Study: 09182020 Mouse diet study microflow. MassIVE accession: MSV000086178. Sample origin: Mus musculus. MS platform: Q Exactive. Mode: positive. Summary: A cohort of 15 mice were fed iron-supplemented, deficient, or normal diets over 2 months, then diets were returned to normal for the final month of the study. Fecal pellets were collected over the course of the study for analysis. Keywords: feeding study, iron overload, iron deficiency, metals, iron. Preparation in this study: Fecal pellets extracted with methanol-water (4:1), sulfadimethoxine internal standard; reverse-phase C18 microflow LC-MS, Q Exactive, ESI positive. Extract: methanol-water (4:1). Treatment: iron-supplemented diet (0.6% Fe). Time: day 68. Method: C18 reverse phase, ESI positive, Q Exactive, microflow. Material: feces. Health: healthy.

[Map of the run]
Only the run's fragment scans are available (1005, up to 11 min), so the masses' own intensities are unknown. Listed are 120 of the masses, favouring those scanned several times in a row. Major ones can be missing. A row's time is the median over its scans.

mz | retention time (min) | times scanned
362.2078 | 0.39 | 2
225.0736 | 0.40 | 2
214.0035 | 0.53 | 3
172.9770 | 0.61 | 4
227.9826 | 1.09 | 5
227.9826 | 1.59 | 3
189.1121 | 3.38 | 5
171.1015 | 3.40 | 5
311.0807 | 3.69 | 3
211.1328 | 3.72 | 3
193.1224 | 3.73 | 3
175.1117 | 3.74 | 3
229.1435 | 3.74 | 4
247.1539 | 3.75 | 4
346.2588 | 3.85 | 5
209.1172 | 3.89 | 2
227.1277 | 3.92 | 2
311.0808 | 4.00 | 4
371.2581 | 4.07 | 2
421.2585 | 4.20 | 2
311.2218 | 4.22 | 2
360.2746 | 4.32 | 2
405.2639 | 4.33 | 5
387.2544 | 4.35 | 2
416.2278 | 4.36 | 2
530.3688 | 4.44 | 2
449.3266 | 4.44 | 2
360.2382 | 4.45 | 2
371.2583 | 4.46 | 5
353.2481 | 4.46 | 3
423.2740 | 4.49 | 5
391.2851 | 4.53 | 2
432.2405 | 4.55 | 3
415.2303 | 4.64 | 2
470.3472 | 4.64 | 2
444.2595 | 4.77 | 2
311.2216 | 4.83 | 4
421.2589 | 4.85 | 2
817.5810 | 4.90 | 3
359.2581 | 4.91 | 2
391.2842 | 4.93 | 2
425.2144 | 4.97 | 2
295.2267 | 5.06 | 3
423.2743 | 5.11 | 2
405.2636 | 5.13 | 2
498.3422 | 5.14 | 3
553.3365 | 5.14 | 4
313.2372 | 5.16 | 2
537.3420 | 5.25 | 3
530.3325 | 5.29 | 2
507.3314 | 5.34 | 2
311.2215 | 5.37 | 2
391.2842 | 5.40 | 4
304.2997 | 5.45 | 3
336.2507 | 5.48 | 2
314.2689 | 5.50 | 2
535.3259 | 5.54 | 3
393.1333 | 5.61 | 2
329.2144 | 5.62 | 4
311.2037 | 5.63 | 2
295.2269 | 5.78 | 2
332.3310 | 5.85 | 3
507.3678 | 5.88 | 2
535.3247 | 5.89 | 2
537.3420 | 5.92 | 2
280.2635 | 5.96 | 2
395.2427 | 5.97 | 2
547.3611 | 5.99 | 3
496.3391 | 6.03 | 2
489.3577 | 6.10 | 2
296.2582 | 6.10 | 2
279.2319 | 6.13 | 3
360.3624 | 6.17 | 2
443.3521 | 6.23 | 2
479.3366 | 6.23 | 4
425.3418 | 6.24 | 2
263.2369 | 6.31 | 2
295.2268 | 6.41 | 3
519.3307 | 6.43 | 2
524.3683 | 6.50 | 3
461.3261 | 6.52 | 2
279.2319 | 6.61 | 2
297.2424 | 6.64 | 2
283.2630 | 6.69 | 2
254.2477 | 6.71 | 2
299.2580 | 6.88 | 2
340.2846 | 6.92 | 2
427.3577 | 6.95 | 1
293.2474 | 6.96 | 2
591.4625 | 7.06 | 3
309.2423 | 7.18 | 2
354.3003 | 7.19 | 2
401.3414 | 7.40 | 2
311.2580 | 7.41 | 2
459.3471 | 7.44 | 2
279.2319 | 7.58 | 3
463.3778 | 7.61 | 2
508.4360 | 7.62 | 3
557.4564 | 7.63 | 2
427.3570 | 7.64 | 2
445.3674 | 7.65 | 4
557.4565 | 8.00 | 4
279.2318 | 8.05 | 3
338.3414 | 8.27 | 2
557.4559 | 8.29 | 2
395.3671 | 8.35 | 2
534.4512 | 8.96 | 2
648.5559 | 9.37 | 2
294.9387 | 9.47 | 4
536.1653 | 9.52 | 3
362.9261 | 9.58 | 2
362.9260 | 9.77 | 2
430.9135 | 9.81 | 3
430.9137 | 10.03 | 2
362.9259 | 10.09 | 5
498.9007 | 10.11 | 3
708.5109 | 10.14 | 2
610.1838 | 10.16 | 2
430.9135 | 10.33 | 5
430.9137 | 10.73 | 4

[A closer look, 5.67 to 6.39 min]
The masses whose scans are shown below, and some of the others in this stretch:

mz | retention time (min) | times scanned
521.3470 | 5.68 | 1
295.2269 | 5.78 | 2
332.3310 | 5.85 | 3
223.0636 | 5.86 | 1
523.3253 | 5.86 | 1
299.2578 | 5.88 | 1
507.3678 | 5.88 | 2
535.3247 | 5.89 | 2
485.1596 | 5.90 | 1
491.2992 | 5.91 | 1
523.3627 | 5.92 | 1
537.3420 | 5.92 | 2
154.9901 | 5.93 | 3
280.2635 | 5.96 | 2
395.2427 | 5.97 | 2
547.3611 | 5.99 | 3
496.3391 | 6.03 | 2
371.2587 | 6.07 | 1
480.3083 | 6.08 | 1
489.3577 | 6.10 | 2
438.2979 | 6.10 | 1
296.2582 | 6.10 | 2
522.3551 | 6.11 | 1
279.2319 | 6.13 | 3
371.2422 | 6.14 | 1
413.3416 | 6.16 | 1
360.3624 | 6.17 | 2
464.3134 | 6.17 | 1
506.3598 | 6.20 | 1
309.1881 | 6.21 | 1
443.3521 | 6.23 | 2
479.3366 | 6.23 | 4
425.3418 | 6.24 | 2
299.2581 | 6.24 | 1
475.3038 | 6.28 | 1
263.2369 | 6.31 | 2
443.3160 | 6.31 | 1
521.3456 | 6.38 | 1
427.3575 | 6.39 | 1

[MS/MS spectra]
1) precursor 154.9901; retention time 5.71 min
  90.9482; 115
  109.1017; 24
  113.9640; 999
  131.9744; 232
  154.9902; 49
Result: Reads as inorganic or metal-containing ion. Confidence 0.80.

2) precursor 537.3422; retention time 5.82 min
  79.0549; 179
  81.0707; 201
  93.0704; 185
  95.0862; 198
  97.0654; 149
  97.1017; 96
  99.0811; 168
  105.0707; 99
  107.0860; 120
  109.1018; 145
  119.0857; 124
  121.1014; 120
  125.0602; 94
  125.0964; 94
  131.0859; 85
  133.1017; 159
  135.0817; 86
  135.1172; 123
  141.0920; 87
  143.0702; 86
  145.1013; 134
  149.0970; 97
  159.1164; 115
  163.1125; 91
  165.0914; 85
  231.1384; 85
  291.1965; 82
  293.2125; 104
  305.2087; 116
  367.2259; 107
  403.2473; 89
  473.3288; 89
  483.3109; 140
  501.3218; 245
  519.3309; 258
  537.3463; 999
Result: The ion is C30H49O8+. Confidence 0.98.
Peaks: m/z 79.0549 C6H7+; m/z 81.0707 C6H9+; m/z 93.0704 C7H9+; m/z 95.0862 C7H11+; m/z 97.0654 C6H9O+; m/z 97.1017 C7H13+; m/z 99.0811 C6H11O+; m/z 105.0707 C8H9+; m/z 107.0860 C8H11+; m/z 109.1018 C8H13+; m/z 119.0857 C9H11+; m/z 125.0602 C7H9O2+; m/z 125.0964 C8H13O+; m/z 131.0859 C10H11+; m/z 135.0817 C9H11O+; m/z 141.0920 C8H13O2+; m/z 143.0702 C7H11O3+; m/z 149.0970 C10H13O+; m/z 159.1164 C12H15+; m/z 163.1125 C11H15O+; m/z 165.0914 C10H13O2+; m/z 231.1384 C15H19O2+; m/z 291.1965 C18H27O3+; m/z 293.2125 C18H29O3+; m/z 473.3288 C29H45O5+; m/z 483.3109 C30H43O5+; m/z 501.3218 C30H45O6+; m/z 537.3463 C30H49O8+ (precursor)

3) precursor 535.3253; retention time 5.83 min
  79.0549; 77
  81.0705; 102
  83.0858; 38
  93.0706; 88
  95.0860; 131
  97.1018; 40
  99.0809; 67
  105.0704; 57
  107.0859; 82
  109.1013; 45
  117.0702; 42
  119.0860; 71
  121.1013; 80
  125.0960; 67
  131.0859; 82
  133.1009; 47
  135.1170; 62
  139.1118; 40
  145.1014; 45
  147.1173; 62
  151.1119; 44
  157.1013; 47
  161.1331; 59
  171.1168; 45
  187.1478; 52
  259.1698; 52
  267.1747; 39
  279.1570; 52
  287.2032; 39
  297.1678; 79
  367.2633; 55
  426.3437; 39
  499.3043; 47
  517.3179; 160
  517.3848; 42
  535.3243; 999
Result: Tentative composition C28H48NaO8+. This scan alone may not settle the call. Confidence 0.51.
Peaks: m/z 79.0549 C6H7+; m/z 81.0705 C6H9+; m/z 83.0858 C6H11+; m/z 93.0706 C7H9+; m/z 95.0860 C7H11+; m/z 97.1018 C7H13+; m/z 99.0809 C6H11O+; m/z 105.0704 C8H9+; m/z 107.0859 C8H11+; m/z 109.1013 C8H13+; m/z 117.0702 C9H9+; m/z 119.0860 C9H11+; m/z 125.0960 C8H13O+; m/z 131.0859 C10H11+; m/z 139.1118 C9H15O+; m/z 151.1119 C10H15O+; m/z 157.1013 C12H13+; m/z 161.1331 C12H17+; m/z 171.1168 C13H15+; m/z 187.1478 C14H19+; m/z 259.1698 C17H23O2+; m/z 267.1747 C19H23O+; m/z 279.1570 C14H24NaO4+; m/z 297.1678 C14H26NaO5+; m/z 367.2633 C25H35O2+; m/z 535.3243 C28H48NaO8+ (precursor)

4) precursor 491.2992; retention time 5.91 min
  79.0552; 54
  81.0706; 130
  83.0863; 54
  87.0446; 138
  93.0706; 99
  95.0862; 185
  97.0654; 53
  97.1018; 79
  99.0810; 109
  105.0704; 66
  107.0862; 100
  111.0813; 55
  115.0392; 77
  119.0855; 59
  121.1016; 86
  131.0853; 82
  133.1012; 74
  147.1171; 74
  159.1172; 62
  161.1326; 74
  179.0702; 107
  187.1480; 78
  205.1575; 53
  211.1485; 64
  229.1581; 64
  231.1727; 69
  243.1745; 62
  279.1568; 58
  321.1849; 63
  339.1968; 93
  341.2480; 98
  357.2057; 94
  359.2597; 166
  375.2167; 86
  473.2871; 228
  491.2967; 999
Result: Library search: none. Ranked ion formulas (unconfirmed): C26H44NaO7+, score 0.28. Low-mass fragments fit 161.1326 C12H17+, 159.1172 C12H15+, 119.0855 C9H11+, 115.0392 C5H7O3+, 107.0862 C8H11+, 105.0704 C8H9+, 99.0810 C6H11O+, 97.1018 C7H13+, 97.0654 C6H9O+, 95.0862 C7H11+, 93.0706 C7H9+, 87.0446 C4H7O2+, 83.0863 C6H11+, 81.0706 C6H9+.

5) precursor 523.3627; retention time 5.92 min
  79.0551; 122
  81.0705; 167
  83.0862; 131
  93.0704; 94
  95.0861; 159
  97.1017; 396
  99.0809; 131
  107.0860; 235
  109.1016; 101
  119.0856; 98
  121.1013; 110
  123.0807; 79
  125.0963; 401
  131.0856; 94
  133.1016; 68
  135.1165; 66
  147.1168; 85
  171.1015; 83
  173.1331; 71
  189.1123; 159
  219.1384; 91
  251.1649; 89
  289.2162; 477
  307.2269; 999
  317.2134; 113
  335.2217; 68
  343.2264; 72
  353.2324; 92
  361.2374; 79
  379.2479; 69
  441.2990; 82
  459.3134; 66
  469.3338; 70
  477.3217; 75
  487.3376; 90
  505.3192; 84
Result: Tentative composition C30H51O7+. Confidence 0.84.
Peaks: m/z 79.0551 C6H7+; m/z 81.0705 C6H9+; m/z 83.0862 C6H11+; m/z 93.0704 C7H9+; m/z 95.0861 C7H11+; m/z 97.1017 C7H13+; m/z 99.0809 C6H11O+; m/z 107.0860 C8H11+; m/z 109.1016 C8H13+; m/z 119.0856 C9H11+; m/z 123.0807 C8H11O+; m/z 125.0963 C8H13O+; m/z 131.0856 C10H11+; m/z 171.1015 C9H15O3+; m/z 173.1331 C13H17+; m/z 189.1123 C9H17O4+; m/z 219.1384 C14H19O2+; m/z 251.1649 C15H23O3+; m/z 289.2162 C19H29O2+; m/z 307.2269 C19H31O3+; m/z 335.2217 C20H31O4+; m/z 353.2324 C20H33O5+; m/z 361.2374 C22H33O4+; m/z 379.2479 C22H35O5+; m/z 469.3338 C30H45O4+; m/z 477.3217 C28H45O6+

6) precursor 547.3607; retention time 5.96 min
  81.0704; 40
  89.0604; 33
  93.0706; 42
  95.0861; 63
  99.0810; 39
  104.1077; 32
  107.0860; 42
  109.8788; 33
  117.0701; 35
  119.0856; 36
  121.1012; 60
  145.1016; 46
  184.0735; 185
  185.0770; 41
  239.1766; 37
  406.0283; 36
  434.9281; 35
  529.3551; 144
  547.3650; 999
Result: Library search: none. Formula: undetermined. Low-mass fragments fit 119.0856 C9H11+, 117.0701 C9H9+, 107.0860 C8H11+, 104.1077 C5H14NO+, 99.0810 C6H11O+, 95.0861 C7H11+, 93.0706 C7H9+, 89.0604 C4H9O2+, 81.0704 C6H9+.

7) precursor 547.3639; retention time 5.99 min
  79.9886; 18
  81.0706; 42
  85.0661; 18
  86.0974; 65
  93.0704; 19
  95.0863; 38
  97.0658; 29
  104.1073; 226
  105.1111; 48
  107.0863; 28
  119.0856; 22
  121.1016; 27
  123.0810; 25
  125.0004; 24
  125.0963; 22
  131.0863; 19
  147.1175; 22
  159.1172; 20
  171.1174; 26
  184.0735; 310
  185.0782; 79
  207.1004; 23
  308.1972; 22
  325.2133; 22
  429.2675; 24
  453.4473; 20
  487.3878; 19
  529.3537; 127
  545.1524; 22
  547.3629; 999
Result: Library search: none. Formula: undetermined. Mass differences fit H2O to 529.3537. Low-mass fragments fit 171.1174 C13H15+, 159.1172 C12H15+, 131.0863 C10H11+, 125.0963 C8H13O+, 123.0810 C8H11O+, 119.0856 C9H11+, 107.0863 C8H11+, 104.1073 C5H14NO+, 95.0863 C7H11+, 93.0704 C7H9+, 81.0706 C6H9+.

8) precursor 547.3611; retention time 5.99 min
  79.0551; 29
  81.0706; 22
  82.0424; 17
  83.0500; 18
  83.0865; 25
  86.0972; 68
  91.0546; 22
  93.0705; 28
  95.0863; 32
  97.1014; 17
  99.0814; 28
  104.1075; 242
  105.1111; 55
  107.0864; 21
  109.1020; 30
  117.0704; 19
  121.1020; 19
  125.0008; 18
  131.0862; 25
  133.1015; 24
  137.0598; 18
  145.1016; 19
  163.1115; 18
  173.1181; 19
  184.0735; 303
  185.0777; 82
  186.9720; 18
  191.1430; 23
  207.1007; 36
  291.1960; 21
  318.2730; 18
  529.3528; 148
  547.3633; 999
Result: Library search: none. Formula: undetermined. Mass differences fit H2O to 529.3528. Low-mass fragments fit 173.1181 C9H17O3+, 131.0862 C10H11+, 117.0704 C9H9+, 109.1020 C8H13+, 104.1075 C5H14NO+, 97.1014 C7H13+, 95.0863 C7H11+, 93.0705 C7H9+, 91.0546 C7H7+.

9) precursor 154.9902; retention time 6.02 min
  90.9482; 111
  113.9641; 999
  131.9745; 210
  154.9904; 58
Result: Reads as iron adduct ion (FeC4H7N2O+). Confidence 0.86.

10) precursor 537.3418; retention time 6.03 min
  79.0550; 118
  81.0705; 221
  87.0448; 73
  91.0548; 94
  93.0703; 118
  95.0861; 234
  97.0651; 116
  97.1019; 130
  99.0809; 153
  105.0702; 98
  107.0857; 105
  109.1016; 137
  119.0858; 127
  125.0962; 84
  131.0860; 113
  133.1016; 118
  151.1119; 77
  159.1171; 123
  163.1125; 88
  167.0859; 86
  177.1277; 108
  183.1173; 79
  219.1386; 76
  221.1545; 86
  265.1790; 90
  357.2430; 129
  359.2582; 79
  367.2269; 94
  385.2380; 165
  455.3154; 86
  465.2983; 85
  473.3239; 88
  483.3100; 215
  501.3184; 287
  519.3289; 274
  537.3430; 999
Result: The ion is C30H49O8+. Confidence 0.98.
Peaks: m/z 79.0550 C6H7+; m/z 81.0705 C6H9+; m/z 87.0448 C4H7O2+; m/z 91.0548 C7H7+; m/z 93.0703 C7H9+; m/z 95.0861 C7H11+; m/z 97.0651 C6H9O+; m/z 97.1019 C7H13+; m/z 99.0809 C6H11O+; m/z 105.0702 C8H9+; m/z 107.0857 C8H11+; m/z 109.1016 C8H13+; m/z 119.0858 C9H11+; m/z 125.0962 C8H13O+; m/z 131.0860 C10H11+; m/z 151.1119 C10H15O+; m/z 159.1171 C12H15+; m/z 163.1125 C11H15O+; m/z 167.0859 C13H11+; m/z 177.1277 C12H17O+; m/z 183.1173 C14H15+; m/z 219.1386 C14H19O2+; m/z 221.1545 C14H21O2+; m/z 357.2430 C23H33O3+; m/z 359.2582 C23H35O3+; m/z 455.3154 C29H43O4+; m/z 537.3430 C30H49O8+ (precursor)

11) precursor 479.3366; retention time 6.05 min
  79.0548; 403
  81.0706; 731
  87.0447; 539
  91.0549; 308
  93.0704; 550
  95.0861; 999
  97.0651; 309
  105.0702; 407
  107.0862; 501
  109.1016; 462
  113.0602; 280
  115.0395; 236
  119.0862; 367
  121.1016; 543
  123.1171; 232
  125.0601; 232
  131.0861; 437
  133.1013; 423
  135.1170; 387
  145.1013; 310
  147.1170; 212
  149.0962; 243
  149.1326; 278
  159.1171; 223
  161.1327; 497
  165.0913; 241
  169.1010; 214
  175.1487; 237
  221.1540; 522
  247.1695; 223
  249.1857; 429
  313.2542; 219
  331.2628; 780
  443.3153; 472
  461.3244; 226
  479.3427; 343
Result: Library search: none. Formula: undetermined. Low-mass fragments fit 169.1010 C13H13+, 161.1327 C12H17+, 159.1171 C12H15+, 149.1326 C11H17+, 149.0962 C10H13O+, 131.0861 C10H11+, 125.0601 C7H9O2+, 123.1171 C9H15+, 119.0862 C9H11+, 115.0395 C5H7O3+, 113.0602 C6H9O2+, 109.1016 C8H13+, 107.0862 C8H11+, 105.0702 C8H9+, 97.0651 C6H9O+, 95.0861 C7H11+, 93.0704 C7H9+, 91.0549 C7H7+, 87.0447 C4H7O2+, 81.0706 C6H9+, 79.0548 C6H7+.

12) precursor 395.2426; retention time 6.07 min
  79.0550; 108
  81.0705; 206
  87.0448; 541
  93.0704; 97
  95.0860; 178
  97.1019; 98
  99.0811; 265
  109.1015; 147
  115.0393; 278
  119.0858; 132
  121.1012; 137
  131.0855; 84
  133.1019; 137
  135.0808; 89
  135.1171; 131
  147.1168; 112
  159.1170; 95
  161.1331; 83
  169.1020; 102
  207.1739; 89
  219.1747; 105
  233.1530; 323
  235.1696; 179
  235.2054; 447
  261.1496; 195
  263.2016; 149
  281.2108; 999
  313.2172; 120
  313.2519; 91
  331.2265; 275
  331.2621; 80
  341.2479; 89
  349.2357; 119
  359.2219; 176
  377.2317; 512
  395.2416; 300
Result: Tentative composition C22H35O6+. Confidence 0.83.
Peaks: m/z 79.0550 C6H7+; m/z 81.0705 C6H9+; m/z 87.0448 C4H7O2+; m/z 93.0704 C7H9+; m/z 95.0860 C7H11+; m/z 97.1019 C7H13+; m/z 99.0811 C6H11O+; m/z 109.1015 C8H13+; m/z 115.0393 C5H7O3+; m/z 119.0858 C9H11+; m/z 131.0855 C10H11+; m/z 135.0808 C9H11O+; m/z 159.1170 C12H15+; m/z 161.1331 C12H17+; m/z 169.1020 C13H13+; m/z 207.1739 C14H23O+; m/z 219.1747 C15H23O+; m/z 235.1696 C15H23O2+; m/z 235.2054 C16H27O+; m/z 261.1496 C16H21O3+; m/z 263.2016 C17H27O2+; m/z 313.2172 C21H29O2+; m/z 331.2265 C21H31O3+; m/z 359.2219 C22H31O4+; m/z 395.2416 C22H35O6+ (precursor)

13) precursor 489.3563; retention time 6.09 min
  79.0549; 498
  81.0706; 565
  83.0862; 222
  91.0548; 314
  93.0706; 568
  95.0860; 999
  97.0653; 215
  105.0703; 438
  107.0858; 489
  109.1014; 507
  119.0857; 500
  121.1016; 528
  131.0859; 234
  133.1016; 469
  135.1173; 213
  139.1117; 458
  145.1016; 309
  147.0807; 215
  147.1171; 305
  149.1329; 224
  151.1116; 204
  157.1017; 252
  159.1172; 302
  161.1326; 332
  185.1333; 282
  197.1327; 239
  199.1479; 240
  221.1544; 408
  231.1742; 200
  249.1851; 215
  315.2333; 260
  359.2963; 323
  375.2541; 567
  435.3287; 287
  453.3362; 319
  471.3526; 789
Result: Tentative composition C30H49O5+. This ion alone may not settle the call. Confidence 0.67.
Peaks: m/z 79.0549 C6H7+; m/z 81.0706 C6H9+; m/z 83.0862 C6H11+; m/z 91.0548 C7H7+; m/z 93.0706 C7H9+; m/z 95.0860 C7H11+; m/z 97.0653 C6H9O+; m/z 105.0703 C8H9+; m/z 107.0858 C8H11+; m/z 109.1014 C8H13+; m/z 119.0857 C9H11+; m/z 131.0859 C10H11+; m/z 139.1117 C9H15O+; m/z 147.0807 C10H11O+; m/z 149.1329 C11H17+; m/z 151.1116 C10H15O+; m/z 157.1017 C12H13+; m/z 159.1172 C12H15+; m/z 161.1326 C12H17+; m/z 185.1333 C14H17+; m/z 197.1327 C15H17+; m/z 199.1479 C15H19+; m/z 221.1544 C14H21O2+; m/z 231.1742 C16H23O+; m/z 249.1851 C16H25O2+; m/z 315.2333 C21H31O2+; m/z 359.2963 C24H39O2+; m/z 375.2541 C23H35O4+; m/z 453.3362 C30H45O3+

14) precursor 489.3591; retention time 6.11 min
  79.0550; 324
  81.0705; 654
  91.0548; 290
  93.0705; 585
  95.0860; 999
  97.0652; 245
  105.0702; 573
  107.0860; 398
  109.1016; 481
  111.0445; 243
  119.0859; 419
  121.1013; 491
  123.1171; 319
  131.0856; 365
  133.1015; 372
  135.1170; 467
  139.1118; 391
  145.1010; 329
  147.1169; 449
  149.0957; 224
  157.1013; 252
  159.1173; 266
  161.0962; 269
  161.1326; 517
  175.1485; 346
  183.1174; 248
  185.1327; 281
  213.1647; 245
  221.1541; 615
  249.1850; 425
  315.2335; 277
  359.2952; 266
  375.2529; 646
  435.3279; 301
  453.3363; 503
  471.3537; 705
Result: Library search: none. Formula: undetermined. Mass differences fit 3 H2O to 435.3279. Low-mass fragments fit 161.1326 C12H17+, 159.1173 C12H15+, 157.1013 C12H13+, 139.1118 C9H15O+, 131.0856 C10H11+, 123.1171 C9H15+, 119.0859 C9H11+, 111.0445 C6H7O2+, 109.1016 C8H13+, 107.0860 C8H11+, 105.0702 C8H9+, 97.0652 C6H9O+, 95.0860 C7H11+, 93.0705 C7H9+, 91.0548 C7H7+, 81.0705 C6H9+, 79.0550 C6H7+.

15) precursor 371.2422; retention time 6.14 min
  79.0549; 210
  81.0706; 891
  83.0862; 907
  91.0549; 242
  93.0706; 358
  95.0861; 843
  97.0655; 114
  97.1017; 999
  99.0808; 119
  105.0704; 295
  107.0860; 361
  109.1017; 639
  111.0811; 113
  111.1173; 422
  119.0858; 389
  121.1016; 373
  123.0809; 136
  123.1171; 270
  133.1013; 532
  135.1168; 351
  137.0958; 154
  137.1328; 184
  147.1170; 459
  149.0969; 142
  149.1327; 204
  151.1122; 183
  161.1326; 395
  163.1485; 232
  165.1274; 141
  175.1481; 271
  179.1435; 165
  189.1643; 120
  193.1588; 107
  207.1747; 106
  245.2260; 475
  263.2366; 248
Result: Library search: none. Ranked ion formulas (unconfirmed): C20H35O6+, score 0.83. The first would be C20H34O6 as [M+H]+. Under C20H35O6+: peaks explained: 207.1747 C14H23O+, 193.1588 C13H21O+, 189.1643 C14H21+, 179.1435 C12H19O+, 175.1481 C13H19+, 165.1274 C11H17O+, 163.1485 C12H19+, 161.1326 C12H17+, 151.1122 C10H15O+, 149.1327 C11H17+, 149.0969 C10H13O+, 137.1328 C10H17+, 137.0958 C9H13O+, 123.1171 C9H15+, 123.0809 C8H11O+, 119.0858 C9H11+, 111.1173 C8H15+, 111.0811 C7H11O+, 109.1017 C8H13+, 107.0860 C8H11+, 105.0704 C8H9+, 99.0808 C6H11O+, 97.1017 C7H13+, 97.0655 C6H9O+, 95.0861 C7H11+, 93.0706 C7H9+, 91.0549 C7H7+, 83.0862 C6H11+, 81.0706 C6H9+, 79.0549 C6H7+.

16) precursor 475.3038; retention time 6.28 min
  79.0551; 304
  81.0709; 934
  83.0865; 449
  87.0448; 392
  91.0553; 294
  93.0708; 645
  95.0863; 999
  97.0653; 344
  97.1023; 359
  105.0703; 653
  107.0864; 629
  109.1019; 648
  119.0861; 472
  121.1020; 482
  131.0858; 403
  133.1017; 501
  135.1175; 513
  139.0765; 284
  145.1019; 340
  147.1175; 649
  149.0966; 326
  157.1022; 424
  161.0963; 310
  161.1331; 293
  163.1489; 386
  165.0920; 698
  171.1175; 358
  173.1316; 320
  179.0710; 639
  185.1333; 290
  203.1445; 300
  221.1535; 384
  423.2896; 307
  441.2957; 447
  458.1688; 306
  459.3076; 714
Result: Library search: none. Formula: undetermined. Low-mass fragments fit 171.1175 C13H15+, 165.0920 C10H13O2+, 163.1489 C12H19+, 161.1331 C12H17+, 149.0966 C10H13O+, 131.0858 C10H11+, 119.0861 C9H11+, 109.1019 C8H13+, 105.0703 C8H9+, 97.0653 C6H9O+, 95.0863 C7H11+.

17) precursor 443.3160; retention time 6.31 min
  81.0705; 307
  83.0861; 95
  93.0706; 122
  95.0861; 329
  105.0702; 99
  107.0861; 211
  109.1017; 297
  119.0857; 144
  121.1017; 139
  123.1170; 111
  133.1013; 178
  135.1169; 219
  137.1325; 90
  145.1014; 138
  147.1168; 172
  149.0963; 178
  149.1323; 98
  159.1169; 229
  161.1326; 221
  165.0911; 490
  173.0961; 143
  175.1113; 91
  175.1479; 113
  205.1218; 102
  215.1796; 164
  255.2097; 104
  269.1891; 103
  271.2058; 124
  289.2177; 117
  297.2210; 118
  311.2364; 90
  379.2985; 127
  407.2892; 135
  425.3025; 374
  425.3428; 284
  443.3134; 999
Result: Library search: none. Formula: undetermined. Low-mass fragments fit 173.0961 C12H13O+, 161.1326 C12H17+, 159.1169 C12H15+, 149.0963 C10H13O+, 137.1325 C10H17+, 123.1170 C9H15+, 119.0857 C9H11+, 109.1017 C8H13+, 107.0861 C8H11+, 105.0702 C8H9+, 95.0861 C7H11+, 93.0706 C7H9+, 83.0861 C6H11+, 81.0705 C6H9+.

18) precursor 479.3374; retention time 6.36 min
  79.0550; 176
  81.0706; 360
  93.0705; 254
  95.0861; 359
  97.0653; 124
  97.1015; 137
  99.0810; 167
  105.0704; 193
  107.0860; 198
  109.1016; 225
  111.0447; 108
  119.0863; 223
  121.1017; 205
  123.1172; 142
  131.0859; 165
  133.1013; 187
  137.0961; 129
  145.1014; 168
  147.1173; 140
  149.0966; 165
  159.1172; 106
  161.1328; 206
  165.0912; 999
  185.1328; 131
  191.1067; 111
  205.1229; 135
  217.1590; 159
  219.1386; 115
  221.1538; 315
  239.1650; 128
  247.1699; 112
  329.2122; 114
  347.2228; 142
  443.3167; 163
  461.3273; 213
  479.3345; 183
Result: Tentative composition C28H47O6+. This ion alone may not settle the call. Confidence 0.78.
Peaks: m/z 79.0550 C6H7+; m/z 81.0706 C6H9+; m/z 93.0705 C7H9+; m/z 95.0861 C7H11+; m/z 97.0653 C6H9O+; m/z 97.1015 C7H13+; m/z 99.0810 C6H11O+; m/z 105.0704 C8H9+; m/z 107.0860 C8H11+; m/z 109.1016 C8H13+; m/z 111.0447 C6H7O2+; m/z 119.0863 C9H11+; m/z 123.1172 C9H15+; m/z 131.0859 C10H11+; m/z 137.0961 C9H13O+; m/z 149.0966 C10H13O+; m/z 159.1172 C12H15+; m/z 161.1328 C12H17+; m/z 165.0912 C10H13O2+; m/z 185.1328 C14H17+; m/z 191.1067 C12H15O2+; m/z 205.1229 C13H17O2+; m/z 217.1590 C15H21O+; m/z 219.1386 C14H19O2+; m/z 221.1538 C14H21O2+; m/z 239.1650 C14H23O3+; m/z 247.1699 C16H23O2+; m/z 347.2228 C21H31O4+; m/z 443.3167 C28H43O4+; m/z 461.3273 C28H45O5+; m/z 479.3345 C28H47O6+ (precursor)

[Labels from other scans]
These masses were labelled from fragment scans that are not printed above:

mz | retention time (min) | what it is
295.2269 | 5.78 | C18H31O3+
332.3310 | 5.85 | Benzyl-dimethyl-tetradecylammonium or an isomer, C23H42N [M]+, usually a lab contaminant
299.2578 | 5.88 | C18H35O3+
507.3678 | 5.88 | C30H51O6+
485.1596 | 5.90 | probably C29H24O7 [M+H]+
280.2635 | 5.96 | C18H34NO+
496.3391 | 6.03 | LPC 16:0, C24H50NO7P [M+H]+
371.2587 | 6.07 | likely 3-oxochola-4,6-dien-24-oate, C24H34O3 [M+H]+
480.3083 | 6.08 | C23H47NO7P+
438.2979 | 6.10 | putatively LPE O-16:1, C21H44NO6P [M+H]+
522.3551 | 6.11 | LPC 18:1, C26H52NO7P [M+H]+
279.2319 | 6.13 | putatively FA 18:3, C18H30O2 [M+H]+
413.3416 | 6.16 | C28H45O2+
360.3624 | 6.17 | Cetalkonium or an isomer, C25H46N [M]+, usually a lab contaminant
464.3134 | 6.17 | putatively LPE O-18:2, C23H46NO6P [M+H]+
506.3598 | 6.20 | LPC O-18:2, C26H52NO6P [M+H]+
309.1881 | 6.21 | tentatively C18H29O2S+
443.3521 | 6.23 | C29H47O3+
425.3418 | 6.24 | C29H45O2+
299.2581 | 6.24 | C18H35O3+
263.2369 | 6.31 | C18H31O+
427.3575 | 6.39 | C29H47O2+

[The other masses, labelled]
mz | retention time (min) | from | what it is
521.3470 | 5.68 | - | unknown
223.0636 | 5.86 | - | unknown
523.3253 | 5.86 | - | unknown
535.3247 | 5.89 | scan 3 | tentatively C28H48NaO8+
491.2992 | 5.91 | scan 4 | unknown
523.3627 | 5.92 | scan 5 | tentatively C30H51O7+
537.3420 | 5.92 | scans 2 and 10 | C30H49O8+
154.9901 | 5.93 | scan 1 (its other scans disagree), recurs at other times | probably an inorganic or metal-containing ion (perhaps background, or a peak's tail)
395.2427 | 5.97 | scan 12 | tentatively C22H35O6+
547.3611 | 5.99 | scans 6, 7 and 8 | unknown
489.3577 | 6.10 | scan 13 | tentatively C30H49O5+
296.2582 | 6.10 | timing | probably [M+NH4]+ of the molecule that gives 279.2319 (putatively FA 18:3)
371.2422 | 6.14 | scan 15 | unknown
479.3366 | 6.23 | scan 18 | tentatively C28H47O6+
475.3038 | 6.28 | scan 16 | unknown
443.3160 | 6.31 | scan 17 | unknown
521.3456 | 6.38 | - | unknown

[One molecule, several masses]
- At 6.13 min, 2 masses probably come from one molecule, putatively FA 18:3 (C18H30O2): 279.2319 [M+H]+ and 296.2582 [M+NH4]+.